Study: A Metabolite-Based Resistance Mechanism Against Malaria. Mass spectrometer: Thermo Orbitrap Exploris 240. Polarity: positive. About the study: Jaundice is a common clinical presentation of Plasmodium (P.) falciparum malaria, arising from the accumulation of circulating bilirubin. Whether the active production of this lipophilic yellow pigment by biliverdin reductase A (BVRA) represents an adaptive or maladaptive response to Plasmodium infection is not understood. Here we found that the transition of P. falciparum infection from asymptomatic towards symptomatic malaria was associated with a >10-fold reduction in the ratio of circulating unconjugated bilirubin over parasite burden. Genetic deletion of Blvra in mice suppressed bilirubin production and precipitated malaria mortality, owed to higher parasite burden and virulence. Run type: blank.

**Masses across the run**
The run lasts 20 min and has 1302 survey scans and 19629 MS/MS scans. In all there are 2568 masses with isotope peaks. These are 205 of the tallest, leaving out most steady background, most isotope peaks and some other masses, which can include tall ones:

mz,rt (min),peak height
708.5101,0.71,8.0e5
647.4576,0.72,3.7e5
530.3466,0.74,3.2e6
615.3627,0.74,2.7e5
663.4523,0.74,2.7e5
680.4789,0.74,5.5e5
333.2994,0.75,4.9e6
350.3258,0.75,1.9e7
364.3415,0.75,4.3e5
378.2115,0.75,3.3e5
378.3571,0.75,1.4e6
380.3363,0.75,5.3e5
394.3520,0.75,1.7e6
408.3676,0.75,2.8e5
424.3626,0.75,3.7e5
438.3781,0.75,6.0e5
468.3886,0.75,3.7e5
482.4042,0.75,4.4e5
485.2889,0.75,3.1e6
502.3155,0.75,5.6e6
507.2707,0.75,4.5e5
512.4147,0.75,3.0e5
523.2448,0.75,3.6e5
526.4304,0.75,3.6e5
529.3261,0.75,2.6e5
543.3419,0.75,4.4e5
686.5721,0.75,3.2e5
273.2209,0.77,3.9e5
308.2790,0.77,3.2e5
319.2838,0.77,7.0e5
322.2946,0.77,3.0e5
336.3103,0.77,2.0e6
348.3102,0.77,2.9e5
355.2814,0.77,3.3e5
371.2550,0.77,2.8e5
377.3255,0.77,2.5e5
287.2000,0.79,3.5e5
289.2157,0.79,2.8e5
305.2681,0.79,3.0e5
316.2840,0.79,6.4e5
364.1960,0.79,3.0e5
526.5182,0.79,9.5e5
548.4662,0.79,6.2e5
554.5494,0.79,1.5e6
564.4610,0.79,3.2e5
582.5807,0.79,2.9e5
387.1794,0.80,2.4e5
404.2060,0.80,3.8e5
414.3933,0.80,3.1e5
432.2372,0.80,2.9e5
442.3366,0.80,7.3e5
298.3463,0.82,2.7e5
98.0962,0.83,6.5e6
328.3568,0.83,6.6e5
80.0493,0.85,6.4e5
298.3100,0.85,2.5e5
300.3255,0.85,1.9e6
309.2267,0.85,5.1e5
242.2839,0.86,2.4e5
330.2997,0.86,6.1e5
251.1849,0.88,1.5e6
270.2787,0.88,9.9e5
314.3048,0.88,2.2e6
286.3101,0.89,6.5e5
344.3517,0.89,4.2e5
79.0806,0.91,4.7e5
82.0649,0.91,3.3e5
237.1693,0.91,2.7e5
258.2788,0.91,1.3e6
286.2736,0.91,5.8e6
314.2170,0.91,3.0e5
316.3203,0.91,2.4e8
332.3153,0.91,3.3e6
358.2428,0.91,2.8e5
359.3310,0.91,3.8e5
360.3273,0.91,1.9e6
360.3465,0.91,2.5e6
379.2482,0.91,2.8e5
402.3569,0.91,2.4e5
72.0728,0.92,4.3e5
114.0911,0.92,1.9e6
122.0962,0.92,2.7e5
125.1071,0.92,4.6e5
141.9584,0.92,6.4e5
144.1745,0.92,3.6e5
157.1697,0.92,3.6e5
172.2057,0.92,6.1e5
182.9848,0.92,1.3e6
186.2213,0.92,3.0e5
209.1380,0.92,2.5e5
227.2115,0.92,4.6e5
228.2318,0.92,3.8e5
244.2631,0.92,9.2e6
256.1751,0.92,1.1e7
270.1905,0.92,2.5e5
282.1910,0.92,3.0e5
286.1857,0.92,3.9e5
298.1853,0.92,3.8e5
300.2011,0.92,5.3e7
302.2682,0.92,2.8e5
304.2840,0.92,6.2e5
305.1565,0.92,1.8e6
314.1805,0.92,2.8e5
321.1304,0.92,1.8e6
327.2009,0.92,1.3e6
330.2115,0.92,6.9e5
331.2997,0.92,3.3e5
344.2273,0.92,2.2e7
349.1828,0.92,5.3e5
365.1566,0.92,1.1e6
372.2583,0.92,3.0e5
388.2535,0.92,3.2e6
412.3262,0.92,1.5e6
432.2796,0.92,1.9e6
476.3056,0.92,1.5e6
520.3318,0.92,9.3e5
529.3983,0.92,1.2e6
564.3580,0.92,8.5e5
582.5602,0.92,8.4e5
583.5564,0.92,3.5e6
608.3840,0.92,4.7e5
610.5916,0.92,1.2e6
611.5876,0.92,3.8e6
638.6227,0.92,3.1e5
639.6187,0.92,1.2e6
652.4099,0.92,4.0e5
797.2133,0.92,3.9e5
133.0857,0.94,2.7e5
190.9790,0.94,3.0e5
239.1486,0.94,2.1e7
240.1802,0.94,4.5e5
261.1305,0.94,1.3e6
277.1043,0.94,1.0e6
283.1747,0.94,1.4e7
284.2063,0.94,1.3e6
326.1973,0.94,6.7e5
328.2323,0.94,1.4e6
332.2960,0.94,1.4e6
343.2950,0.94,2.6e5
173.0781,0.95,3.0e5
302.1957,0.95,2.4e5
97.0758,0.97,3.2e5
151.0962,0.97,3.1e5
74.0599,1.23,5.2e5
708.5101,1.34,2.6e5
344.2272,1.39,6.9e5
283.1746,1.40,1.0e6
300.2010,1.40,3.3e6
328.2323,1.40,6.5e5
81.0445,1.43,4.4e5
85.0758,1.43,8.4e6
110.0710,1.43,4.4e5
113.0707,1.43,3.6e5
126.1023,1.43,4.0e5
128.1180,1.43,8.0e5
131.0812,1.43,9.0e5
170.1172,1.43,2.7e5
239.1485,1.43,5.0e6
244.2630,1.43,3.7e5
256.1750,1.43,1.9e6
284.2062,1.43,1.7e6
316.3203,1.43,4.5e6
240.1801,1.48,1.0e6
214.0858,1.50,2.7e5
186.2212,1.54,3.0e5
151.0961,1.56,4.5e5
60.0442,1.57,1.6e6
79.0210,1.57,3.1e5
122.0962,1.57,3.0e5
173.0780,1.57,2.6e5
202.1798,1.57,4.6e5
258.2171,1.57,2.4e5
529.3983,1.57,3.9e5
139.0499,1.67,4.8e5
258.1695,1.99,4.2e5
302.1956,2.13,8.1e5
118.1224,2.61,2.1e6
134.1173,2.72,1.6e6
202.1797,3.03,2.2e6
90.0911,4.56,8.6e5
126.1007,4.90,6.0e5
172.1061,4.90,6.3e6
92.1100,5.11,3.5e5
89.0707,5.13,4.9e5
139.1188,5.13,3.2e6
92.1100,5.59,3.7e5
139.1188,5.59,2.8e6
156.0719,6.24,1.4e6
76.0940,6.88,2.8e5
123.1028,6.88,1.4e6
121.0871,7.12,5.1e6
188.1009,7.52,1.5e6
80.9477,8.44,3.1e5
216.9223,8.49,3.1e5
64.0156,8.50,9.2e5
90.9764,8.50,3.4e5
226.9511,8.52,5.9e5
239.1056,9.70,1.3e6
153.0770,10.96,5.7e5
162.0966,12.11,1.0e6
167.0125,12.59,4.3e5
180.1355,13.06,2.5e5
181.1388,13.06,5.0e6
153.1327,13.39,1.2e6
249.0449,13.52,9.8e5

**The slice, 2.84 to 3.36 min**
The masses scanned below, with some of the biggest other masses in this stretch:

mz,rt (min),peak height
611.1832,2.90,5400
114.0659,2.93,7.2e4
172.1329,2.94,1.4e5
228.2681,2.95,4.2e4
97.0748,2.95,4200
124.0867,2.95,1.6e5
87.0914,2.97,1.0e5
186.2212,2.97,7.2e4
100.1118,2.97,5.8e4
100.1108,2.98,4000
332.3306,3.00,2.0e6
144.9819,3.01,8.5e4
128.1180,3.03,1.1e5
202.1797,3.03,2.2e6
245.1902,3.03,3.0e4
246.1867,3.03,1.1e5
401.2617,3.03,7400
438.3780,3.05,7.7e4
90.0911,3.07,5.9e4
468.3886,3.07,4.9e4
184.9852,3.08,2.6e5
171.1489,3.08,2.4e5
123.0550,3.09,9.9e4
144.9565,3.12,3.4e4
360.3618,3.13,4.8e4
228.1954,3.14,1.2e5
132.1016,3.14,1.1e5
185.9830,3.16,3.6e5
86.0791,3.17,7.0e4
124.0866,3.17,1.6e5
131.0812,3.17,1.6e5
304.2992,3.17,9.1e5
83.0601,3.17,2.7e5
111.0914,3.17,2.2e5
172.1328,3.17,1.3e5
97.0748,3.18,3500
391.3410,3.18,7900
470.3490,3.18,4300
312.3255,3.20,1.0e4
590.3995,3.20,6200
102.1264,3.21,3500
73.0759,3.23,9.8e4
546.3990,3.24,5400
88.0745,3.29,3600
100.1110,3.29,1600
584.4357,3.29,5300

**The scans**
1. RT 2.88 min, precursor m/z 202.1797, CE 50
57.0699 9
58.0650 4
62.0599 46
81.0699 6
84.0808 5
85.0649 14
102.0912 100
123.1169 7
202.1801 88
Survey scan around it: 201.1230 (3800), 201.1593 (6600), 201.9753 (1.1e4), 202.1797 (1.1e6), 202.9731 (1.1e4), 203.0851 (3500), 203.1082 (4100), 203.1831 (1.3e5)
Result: Putatively 4-Hydroxy-1-(2-hydroxyethyl)-2,2,6,6-tetramethylpiperidine (C11H23NO2, [M+H]+): CC1(C)CC(O)CC(C)(C)N1CCO.
Annotated peaks: 57.0699: C4H9+ (C7H15NO2 lost); 58.0650: C3H8N+ (C8H16O2 lost); 62.0599: C2H8NO+ (C9H16O lost); 81.0699: C6H9+; 84.0808: C5H10N+ tetrahydropyridinium (piperidine type); 85.0649: C5H9O+ (C6H15NO lost); 102.0912: C5H12NO+ (C6H12O lost); 123.1169: C9H15+; 202.1801: C11H24NO2+ (precursor)

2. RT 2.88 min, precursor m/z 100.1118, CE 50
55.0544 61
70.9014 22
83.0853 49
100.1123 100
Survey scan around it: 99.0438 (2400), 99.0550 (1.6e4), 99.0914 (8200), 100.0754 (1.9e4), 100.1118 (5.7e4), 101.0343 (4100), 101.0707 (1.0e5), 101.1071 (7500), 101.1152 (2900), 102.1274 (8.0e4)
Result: Ion formula C6H14N+; adduct and structure open. Confidence 1.00.
Annotated peaks: 55.0544: C4H7+ (C2H7N lost); 83.0853: C6H11+ (NH3 lost); 100.1123: C6H14N+ (precursor)

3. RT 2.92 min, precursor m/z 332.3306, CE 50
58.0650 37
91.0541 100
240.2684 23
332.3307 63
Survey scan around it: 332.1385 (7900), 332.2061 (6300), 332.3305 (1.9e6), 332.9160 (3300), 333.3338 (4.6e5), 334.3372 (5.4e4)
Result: Ion formula C23H42N+; adduct and structure open. Confidence 1.00. Likely class: Benzene and substituted derivatives.
Annotated peaks: 58.0650: C3H8N+; 91.0541: C7H7+; 240.2684: C16H34N+ (C7H8 lost); 332.3307: C23H42N+ (precursor)

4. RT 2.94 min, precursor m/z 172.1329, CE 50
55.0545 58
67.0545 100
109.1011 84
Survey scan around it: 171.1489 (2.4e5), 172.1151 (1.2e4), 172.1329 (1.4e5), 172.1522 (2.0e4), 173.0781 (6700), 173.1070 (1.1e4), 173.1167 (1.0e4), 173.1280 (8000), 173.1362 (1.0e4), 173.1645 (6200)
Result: Ion formula C9H18NO2+; adduct and structure open. Confidence 1.00.
Annotated peaks: 55.0545: C4H7+ (C5H11NO2 lost); 67.0545: C5H7+ (C4H11NO2 lost); 109.1011: C8H13+ (CH5NO2 lost)

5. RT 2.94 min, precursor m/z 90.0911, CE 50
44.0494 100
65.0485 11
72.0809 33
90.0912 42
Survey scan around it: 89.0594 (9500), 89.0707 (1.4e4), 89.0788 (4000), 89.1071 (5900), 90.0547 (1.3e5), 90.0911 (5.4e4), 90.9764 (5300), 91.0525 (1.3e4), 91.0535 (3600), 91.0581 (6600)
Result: C4H12NO+; most likely C4H11NO as [M+H]+. No structure assigned. Confidence 0.99. Likely class: Organonitrogen compounds.
Chance of each structure for C4H11NO [M+H]+: Dimethylethanolamine, CN(C)CCO (0.38); 2-(ethylamino)ethanol, CCNCCO (0.12); 3-(methylamino)propan-1-ol, CNCCCO (0.04); none of these (0.46)
Annotated peaks: 44.0494: C2H6N+ (C2H6O lost); 72.0809: C4H10N+ (H2O lost); 90.0912: C4H12NO+ (precursor)

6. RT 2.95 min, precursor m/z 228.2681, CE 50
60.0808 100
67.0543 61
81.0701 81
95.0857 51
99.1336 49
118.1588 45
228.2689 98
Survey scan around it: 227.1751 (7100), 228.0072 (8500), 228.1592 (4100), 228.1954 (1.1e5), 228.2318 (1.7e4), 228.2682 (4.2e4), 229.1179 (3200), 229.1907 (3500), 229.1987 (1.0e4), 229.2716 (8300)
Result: Ion formula C15H34N+; adduct and structure open. The spectrum may be mixed.

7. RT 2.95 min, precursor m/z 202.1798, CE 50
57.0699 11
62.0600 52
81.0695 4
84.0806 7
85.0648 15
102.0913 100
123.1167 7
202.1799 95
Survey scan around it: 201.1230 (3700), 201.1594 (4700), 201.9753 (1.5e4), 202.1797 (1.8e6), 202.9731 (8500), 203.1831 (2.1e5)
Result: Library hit: 4-Hydroxy-1-(2-hydroxyethyl)-2,2,6,6-tetramethylpiperidine; C11H23NO2; [M+H]+; C1(C)(C)CC(O)CC(C)(C)N1CCO.
Annotated peaks: 57.0699: C4H9+ (C7H15NO2 lost); 62.0600: C2H8NO+ (C9H16O lost); 81.0695: C6H9+; 84.0806: C5H10N+ tetrahydropyridinium (piperidine type); 85.0648: C5H9O+ (C6H15NO lost); 102.0913: C5H12NO+ (C6H12O lost); 123.1167: C9H15+; 202.1799: C11H24NO2+ (precursor)

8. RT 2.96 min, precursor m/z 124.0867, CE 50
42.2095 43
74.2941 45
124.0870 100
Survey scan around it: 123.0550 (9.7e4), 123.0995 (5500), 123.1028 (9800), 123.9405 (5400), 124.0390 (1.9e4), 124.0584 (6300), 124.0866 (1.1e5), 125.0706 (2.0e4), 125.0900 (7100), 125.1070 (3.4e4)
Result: Ion formula C6H10N3+; adduct and structure open. This scan alone may not settle the call.

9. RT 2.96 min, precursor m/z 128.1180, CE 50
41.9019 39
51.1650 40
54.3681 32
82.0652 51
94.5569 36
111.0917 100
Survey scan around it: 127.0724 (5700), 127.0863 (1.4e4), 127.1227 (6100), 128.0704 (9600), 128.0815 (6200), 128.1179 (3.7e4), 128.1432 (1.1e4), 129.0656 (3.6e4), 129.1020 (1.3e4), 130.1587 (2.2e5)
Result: C6H14N3+; most likely C6H13N3 as [M+H]+. No structure assigned. Confidence 0.71.
Annotated peaks: 82.0652: C5H8N+ (CH6N2 lost); 111.0917: C6H11N2+ (NH3 lost)

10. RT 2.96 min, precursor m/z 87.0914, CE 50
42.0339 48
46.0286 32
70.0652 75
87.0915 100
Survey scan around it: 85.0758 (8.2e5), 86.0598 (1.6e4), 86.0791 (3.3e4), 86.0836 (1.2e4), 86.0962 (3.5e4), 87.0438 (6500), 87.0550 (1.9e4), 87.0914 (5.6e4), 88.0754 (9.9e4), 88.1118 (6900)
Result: C4H11N2+; most likely C4H10N2 as [M+H]+. No structure assigned. Confidence 0.95.
Chance of each structure for C4H10N2 [M+H]+: N'-ethylethene-1,2-diamine, CCNC=CN (0.08); Piperazine, C1CNCCN1 (0.08); N'-ethylethanimidamide, CCN=C(C)N (0.04); none of these (0.80)
Annotated peaks: 42.0339: C2H4N+ (C2H7N lost); 70.0652: C4H8N+ (NH3 lost); 87.0915: C4H11N2+ (precursor)

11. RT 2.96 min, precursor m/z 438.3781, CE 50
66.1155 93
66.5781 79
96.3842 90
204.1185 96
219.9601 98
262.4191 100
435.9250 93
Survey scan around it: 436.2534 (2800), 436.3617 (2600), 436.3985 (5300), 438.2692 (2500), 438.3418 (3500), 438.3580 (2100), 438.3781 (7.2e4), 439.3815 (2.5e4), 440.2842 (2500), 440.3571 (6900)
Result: Ion formula probably C23H52NO6+. This scan alone may not settle the call. Some main peaks are unassigned, so the spectrum may be mixed.

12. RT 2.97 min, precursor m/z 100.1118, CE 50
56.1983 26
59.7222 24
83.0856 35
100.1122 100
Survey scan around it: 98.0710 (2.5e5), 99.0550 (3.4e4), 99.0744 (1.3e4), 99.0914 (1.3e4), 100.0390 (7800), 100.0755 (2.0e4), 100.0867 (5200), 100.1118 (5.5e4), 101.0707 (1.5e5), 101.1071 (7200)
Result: Ion formula C6H14N+; adduct and structure open. This scan alone may not settle the call.

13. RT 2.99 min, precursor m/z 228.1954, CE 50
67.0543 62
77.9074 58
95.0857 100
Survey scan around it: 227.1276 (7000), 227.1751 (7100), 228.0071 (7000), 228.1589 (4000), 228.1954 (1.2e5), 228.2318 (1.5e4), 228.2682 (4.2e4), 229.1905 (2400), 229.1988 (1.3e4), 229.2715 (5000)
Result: Ion formula C13H26NO2+; adduct and structure open. Confidence 0.98.
Annotated peaks: 67.0543: C5H7+ (C8H19NO2 lost); 95.0857: C7H11+ (C6H15NO2 lost)

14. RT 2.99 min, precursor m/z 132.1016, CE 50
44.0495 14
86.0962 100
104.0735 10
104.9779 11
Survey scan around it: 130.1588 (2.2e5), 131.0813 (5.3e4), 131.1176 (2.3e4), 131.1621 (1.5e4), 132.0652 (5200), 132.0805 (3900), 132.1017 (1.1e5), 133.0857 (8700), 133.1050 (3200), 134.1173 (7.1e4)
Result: C6H14NO2+; most likely C6H13NO2 as [M+H]+. No structure assigned. Confidence 0.90. Likely class: Carboxylic acids and derivatives.
Chance of each structure for C6H13NO2 [M+H]+: Leucine, CC(C)CC(N)C(=O)O (0.26); none of these (0.74)
Annotated peaks: 44.0495: C2H6N+ (C4H8O2 lost); 86.0962: C5H12N+ (CH2O2 lost)

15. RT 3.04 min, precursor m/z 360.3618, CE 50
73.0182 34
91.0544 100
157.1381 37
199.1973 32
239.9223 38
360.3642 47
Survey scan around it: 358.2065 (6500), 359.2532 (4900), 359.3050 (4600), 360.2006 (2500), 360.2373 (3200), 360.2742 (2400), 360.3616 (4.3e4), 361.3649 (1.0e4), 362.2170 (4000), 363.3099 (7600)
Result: Ion formula probably C25H46N+.

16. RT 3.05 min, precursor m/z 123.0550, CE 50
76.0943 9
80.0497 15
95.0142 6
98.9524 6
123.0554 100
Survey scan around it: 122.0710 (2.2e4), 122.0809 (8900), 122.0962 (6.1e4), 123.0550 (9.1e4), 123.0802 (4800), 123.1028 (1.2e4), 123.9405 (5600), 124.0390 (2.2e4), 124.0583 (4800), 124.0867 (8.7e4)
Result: Ion formula probably C6H7N2O+.

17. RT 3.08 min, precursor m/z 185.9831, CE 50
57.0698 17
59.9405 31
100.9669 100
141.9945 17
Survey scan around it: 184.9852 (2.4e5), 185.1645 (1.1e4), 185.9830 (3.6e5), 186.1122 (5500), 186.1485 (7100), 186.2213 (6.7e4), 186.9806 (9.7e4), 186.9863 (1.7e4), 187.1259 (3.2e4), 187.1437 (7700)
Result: Likely inorganic or metal-containing ion. Confidence 0.80.

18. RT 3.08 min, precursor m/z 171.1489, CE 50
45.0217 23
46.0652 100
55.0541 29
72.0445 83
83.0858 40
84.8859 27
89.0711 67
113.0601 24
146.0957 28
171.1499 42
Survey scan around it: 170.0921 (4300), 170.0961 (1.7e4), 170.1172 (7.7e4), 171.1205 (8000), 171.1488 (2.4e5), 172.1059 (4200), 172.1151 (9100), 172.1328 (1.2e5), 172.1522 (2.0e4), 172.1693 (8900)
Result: Likely 3-Cyclohexyl-1,1-dimethylurea, CN(C)C(=O)NC1CCCCC1 (C9H18N2O, [M+H]+). Confidence 0.90.
Chance of each structure for C9H18N2O [M+H]+: 3-Cyclohexyl-1,1-dimethylurea, CN(C)C(=O)NC1CCCCC1 (0.90); none of these (0.10)
Annotated peaks: 46.0652: C2H8N+ (C7H11NO lost); 55.0541: C4H7+ (C5H12N2O lost); 72.0445: C3H6NO+ (C6H13N lost); 83.0858: C6H11+ (C3H8N2O lost); 89.0711: C3H9N2O+ (C6H10 lost); 171.1499: C9H19N2O+ (precursor)

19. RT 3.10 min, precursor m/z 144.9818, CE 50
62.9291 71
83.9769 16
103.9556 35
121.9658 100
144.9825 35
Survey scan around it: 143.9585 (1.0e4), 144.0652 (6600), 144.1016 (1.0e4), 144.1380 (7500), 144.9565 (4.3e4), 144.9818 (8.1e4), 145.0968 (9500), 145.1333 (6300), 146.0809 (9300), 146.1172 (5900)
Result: Likely inorganic or metal-containing ion. Confidence 0.65.

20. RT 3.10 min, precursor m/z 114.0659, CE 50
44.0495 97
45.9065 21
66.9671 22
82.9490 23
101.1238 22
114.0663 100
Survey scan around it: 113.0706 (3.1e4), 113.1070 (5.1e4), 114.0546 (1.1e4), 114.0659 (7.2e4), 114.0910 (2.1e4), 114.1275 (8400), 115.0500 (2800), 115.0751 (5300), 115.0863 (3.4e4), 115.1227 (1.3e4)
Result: C4H8N3O+; most likely C4H7N3O as [M+H]+. No structure assigned. This scan alone may not settle the call. Confidence 0.87.
Chance of each structure for C4H7N3O [M+H]+: Creatinine, CN1CC(=O)NC1=N (0.13); none of these (0.87)
Annotated peaks: 44.0495: C2H6N+ (C2H2N2O lost); 114.0663: C4H8N3O+ (precursor)

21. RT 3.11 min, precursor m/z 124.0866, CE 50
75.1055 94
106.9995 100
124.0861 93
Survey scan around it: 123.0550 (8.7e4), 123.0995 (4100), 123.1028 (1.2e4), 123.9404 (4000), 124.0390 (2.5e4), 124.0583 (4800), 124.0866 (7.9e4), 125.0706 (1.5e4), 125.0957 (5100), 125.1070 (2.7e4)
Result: Ion formula probably C6H10N3+. This scan alone may not settle the call.

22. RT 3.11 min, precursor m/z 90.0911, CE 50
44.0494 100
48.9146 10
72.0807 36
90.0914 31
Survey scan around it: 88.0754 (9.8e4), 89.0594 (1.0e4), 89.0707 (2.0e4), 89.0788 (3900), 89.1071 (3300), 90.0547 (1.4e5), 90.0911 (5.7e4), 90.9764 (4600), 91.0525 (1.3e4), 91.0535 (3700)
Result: Ion formula probably C4H12NO+. Confidence 0.89. The spectrum may be mixed.
Chance of each structure for C4H11NO [M+H]+: Dimethylethanolamine, CN(C)CCO (0.30); 2-(ethylamino)ethanol, CCNCCO (0.04); none of these (0.66)
Annotated peaks: 44.0494: C2H6N+ (C2H6O lost); 72.0807: C4H10N+ (H2O lost); 90.0914: C4H12NO+ (precursor)

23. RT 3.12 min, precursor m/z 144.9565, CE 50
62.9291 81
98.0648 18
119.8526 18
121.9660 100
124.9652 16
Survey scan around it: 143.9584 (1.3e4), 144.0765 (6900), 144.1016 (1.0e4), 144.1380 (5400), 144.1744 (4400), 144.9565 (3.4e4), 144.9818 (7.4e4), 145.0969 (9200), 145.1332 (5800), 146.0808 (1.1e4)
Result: Likely inorganic or metal-containing ion. Confidence 0.65. The spectrum may be mixed.

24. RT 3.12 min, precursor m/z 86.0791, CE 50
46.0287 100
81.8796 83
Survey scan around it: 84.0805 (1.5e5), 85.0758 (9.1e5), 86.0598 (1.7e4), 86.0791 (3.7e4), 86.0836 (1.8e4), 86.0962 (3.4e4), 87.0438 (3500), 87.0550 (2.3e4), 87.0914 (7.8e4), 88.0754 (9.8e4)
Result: Ion formula probably C4H9N2+. The selected precursor is its M+1 isotope peak. The spectrum may be mixed.

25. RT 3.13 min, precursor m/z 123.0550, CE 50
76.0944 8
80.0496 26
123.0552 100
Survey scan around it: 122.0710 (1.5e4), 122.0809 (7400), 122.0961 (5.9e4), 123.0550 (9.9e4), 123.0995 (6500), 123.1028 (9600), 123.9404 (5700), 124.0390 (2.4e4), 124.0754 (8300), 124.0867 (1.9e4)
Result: C6H7N2O+; most likely C6H6N2O as [M+H]+. No structure assigned. This scan alone may not settle the call. Confidence 0.80.
Chance of each structure for C6H6N2O [M+H]+: Nicotinamide, NC(=O)c1cccnc1 (0.39); Isonicotinamide, NC(=O)c1ccncc1 (0.07); 4H-pyrrolo[1,2-e][1,2,5]oxadiazine, C1=NOc2cccn2C1 (0.03); none of these (0.51)
Annotated peaks: 80.0496: C5H6N+ (HNCO lost); 123.0552: C6H7N2O+ (precursor)

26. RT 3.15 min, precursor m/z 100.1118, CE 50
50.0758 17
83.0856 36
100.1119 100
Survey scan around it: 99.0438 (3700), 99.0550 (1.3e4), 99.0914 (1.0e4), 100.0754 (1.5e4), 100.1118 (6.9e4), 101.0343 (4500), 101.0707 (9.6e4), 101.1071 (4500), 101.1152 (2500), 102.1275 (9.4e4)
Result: Ion formula C6H14N+; adduct and structure open. This scan alone may not settle the call. Confidence 0.98.
Annotated peaks: 83.0856: C6H11+ (NH3 lost); 100.1119: C6H14N+ (precursor)

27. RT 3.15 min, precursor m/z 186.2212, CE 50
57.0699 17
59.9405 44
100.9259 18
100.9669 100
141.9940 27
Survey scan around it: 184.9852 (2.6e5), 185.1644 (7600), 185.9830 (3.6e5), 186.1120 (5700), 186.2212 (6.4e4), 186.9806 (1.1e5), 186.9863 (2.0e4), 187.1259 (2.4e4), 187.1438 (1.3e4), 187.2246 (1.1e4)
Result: Ion formula probably C12H28N+. Some main peaks are unassigned, so the spectrum may be mixed. The spectrum may be mixed.

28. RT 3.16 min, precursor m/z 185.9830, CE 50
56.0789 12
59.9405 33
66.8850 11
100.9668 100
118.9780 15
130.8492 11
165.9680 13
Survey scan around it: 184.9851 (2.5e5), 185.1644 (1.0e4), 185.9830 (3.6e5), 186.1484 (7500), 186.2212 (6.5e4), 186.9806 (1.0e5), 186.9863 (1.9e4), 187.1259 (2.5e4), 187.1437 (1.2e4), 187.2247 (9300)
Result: Likely inorganic or metal-containing ion. Confidence 0.80.

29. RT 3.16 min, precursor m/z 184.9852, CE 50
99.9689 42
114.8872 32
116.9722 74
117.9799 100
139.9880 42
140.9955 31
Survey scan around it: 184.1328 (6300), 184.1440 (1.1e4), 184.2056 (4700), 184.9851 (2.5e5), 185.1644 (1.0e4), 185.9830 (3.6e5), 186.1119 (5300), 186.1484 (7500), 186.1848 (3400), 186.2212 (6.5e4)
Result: Likely inorganic or metal-containing ion. Confidence 0.80.

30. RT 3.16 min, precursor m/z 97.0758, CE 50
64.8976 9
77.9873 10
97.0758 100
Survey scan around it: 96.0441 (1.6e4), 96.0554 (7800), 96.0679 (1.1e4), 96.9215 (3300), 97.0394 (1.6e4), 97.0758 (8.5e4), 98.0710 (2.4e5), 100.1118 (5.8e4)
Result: Ion formula C5H9N2+; adduct and structure open. This scan alone may not settle the call.

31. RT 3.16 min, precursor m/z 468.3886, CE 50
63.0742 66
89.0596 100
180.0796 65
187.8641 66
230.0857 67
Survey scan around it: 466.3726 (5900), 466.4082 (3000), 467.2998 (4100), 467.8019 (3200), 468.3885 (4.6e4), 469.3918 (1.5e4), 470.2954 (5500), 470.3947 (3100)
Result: Ion formula probably C24H54NO7+. This scan alone may not settle the call. Some main peaks are unassigned, so the spectrum may be mixed.

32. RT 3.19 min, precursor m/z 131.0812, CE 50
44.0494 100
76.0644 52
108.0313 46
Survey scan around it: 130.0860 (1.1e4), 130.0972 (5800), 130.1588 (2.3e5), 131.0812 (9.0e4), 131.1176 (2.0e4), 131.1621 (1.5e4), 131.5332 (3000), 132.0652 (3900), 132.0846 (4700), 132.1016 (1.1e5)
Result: Ion formula C5H11N2O2+; adduct and structure open. Confidence 0.91.
Annotated peaks: 44.0494: C2H6N+ (C3H5NO2 lost)

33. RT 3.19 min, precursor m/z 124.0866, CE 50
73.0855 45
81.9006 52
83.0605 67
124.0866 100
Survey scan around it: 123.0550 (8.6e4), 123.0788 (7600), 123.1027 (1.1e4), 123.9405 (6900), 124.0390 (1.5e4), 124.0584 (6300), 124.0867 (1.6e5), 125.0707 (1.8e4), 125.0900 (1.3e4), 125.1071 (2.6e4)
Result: Ion formula probably C6H10N3+.

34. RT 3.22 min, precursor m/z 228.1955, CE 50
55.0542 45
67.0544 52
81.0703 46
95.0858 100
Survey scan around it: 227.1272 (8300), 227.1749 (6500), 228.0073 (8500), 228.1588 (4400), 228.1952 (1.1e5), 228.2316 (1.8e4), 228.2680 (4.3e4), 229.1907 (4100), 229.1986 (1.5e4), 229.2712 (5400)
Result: Ion formula C13H26NO2+; adduct and structure open. Confidence 1.00.
Annotated peaks: 55.0542: C4H7+ (C9H19NO2 lost); 67.0544: C5H7+ (C8H19NO2 lost); 81.0703: C6H9+ (C7H17NO2 lost); 95.0858: C7H11+ (C6H15NO2 lost)

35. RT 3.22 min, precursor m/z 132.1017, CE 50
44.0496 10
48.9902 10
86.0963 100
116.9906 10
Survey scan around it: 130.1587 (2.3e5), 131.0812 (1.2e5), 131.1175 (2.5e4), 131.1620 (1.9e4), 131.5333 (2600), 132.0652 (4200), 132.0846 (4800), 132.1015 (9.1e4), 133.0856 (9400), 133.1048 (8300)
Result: C6H14NO2+; most likely C6H13NO2 as [M+H]+. No structure assigned. Confidence 0.95. Likely class: Carboxylic acids and derivatives.
Chance of each structure for C6H13NO2 [M+H]+: Leucine, CC(C)CC(N)C(=O)O (0.09); Norleucine, CCCCC(N)C(=O)O (0.05); none of these (0.86)
Annotated peaks: 44.0496: C2H6N+ (C4H8O2 lost); 86.0963: C5H12N+ (CH2O2 lost)

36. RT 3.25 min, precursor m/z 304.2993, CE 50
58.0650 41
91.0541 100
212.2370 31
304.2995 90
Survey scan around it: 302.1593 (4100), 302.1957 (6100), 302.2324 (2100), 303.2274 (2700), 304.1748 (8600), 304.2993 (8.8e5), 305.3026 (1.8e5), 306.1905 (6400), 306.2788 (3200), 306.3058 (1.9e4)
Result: [M]+ of C21H38N: Benzododecinium, CCCCCCCCCCCC[N+](C)(C)Cc1ccccc1, or an isomer much like it. Confidence 0.97. Likely class: Benzene and substituted derivatives.
Annotated peaks: 58.0650: C3H8N+; 91.0541: C7H7+; 212.2370: C14H30N+ (C7H8 lost); 304.2995: C21H38N+ (precursor)

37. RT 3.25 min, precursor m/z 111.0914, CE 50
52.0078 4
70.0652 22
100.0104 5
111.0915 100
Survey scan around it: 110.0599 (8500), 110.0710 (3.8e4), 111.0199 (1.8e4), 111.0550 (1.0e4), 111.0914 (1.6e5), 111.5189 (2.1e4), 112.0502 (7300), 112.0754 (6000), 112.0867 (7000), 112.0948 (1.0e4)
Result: Ion formula C6H11N2+; adduct and structure open. Confidence 0.98.
Annotated peaks: 70.0652: C4H8N+ (C2H3N lost); 111.0915: C6H11N2+ (precursor)

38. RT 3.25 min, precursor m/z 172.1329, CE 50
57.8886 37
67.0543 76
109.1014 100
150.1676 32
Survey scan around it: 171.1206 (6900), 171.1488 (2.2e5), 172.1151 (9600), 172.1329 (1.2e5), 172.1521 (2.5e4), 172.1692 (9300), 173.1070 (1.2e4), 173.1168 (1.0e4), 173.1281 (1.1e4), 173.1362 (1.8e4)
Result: Ion formula C9H18NO2+; adduct and structure open. Confidence 0.99.
Annotated peaks: 67.0543: C5H7+ (C4H11NO2 lost); 109.1014: C8H13+ (CH5NO2 lost)

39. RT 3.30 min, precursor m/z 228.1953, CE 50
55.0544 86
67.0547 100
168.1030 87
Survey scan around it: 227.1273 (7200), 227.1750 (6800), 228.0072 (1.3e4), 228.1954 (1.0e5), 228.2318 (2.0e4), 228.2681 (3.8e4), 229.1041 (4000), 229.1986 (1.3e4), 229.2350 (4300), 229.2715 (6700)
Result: Ion formula C13H26NO2+; adduct and structure open. Confidence 0.96.
Annotated peaks: 55.0544: C4H7+ (C9H19NO2 lost); 67.0547: C5H7+ (C8H19NO2 lost)

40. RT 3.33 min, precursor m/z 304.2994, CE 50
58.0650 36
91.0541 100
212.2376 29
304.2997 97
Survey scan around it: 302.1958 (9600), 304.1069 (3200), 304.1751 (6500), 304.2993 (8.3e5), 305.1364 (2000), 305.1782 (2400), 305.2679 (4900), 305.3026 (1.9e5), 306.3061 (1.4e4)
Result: [M]+ of C21H38N: Benzododecinium, CCCCCCCCCCCC[N+](C)(C)Cc1ccccc1, or an isomer much like it. Confidence 0.97. Likely class: Benzene and substituted derivatives.
Annotated peaks: 58.0650: C3H8N+; 91.0541: C7H7+; 212.2376: C14H30N+ (C7H8 lost); 304.2997: C21H38N+ (precursor)

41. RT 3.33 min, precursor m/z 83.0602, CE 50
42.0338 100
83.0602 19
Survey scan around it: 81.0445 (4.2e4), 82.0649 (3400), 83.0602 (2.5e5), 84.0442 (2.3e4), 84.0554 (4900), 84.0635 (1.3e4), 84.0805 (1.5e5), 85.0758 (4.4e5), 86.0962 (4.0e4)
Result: Ion formula C4H7N2+; adduct and structure open. Confidence 0.96.
Annotated peaks: 42.0338: C2H4N+ (C2H3N lost); 83.0602: C4H7N2+ (precursor)

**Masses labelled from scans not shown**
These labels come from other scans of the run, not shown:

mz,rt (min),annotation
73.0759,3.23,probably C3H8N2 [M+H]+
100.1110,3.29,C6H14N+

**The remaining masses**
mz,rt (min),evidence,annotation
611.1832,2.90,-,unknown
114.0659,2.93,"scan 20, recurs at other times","probably C4H7N3O [M+H]+ (perhaps background, or a peak's tail)"
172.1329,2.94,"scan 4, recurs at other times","C9H18NO2+ (perhaps background, or a peak's tail)"
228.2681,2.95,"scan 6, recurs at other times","probably C15H34N+ (the spectrum may be mixed) (perhaps background, or a peak's tail)"
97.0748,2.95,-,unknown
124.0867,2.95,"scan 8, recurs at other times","probably C6H10N3+ (perhaps background, or a peak's tail)"
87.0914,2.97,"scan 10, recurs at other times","probably C4H10N2 [M+H]+ (perhaps background, or a peak's tail)"
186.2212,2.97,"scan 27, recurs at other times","tentatively C12H28N+ (the spectrum may be mixed) (perhaps background, or a peak's tail)"
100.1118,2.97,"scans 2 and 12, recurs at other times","C6H14N+ (perhaps background, or a peak's tail)"
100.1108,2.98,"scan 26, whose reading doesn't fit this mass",unknown
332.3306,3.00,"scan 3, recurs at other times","C23H42N+ (perhaps background, or a peak's tail)"
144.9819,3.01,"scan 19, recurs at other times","probably an inorganic or metal-containing ion (perhaps background, or a peak's tail)"
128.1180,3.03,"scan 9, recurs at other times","probably C6H13N3 [M+H]+ (perhaps background, or a peak's tail)"
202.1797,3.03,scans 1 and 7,"putatively 4-Hydroxy-1-(2-hydroxyethyl)-2,2,6,6-tetramethylpiperidine, C11H23NO2 [M+H]+, usually a lab contaminant"
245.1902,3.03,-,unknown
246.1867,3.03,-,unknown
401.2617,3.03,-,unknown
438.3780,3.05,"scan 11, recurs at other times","tentatively C23H52NO6+ (the spectrum may be mixed) (perhaps background, or a peak's tail)"
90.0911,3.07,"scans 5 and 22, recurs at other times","probably C4H11NO [M+H]+ (perhaps background, or a peak's tail)"
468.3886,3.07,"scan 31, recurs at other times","tentatively C24H54NO7+ (the spectrum may be mixed) (perhaps background, or a peak's tail)"
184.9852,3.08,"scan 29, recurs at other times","probably an inorganic or metal-containing ion (perhaps background, or a peak's tail)"
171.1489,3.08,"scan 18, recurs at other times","likely 3-Cyclohexyl-1,1-dimethylurea, C9H18N2O [M+H]+ (perhaps background, or a peak's tail)"
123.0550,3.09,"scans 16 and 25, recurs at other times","probably C6H6N2O [M+H]+ (perhaps background, or a peak's tail)"
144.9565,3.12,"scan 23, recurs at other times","probably an inorganic or metal-containing ion (perhaps background, or a peak's tail)"
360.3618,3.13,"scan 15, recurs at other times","tentatively C25H46N+ (perhaps background, or a peak's tail)"
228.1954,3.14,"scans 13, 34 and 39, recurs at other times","C13H26NO2+ (perhaps background, or a peak's tail)"
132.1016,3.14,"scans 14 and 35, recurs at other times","probably C6H13NO2 [M+H]+ (perhaps background, or a peak's tail)"
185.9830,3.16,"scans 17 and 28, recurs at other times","probably an inorganic or metal-containing ion (perhaps background, or a peak's tail)"
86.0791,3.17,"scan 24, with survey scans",probably an isotope peak of 85.0758
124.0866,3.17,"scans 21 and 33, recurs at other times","tentatively C6H10N3+ (perhaps background, or a peak's tail)"
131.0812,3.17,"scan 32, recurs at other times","C5H11N2O2+ (perhaps background, or a peak's tail)"
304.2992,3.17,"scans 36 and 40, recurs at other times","Benzododecinium or an isomer, C21H38N [M]+, usually a lab contaminant (perhaps background, or a peak's tail)"
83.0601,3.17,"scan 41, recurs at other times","C4H7N2+ (perhaps background, or a peak's tail)"
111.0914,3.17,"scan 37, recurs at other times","C6H11N2+ (perhaps background, or a peak's tail)"
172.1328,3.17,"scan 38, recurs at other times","C9H18NO2+ (perhaps background, or a peak's tail)"
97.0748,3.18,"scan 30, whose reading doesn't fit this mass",unknown
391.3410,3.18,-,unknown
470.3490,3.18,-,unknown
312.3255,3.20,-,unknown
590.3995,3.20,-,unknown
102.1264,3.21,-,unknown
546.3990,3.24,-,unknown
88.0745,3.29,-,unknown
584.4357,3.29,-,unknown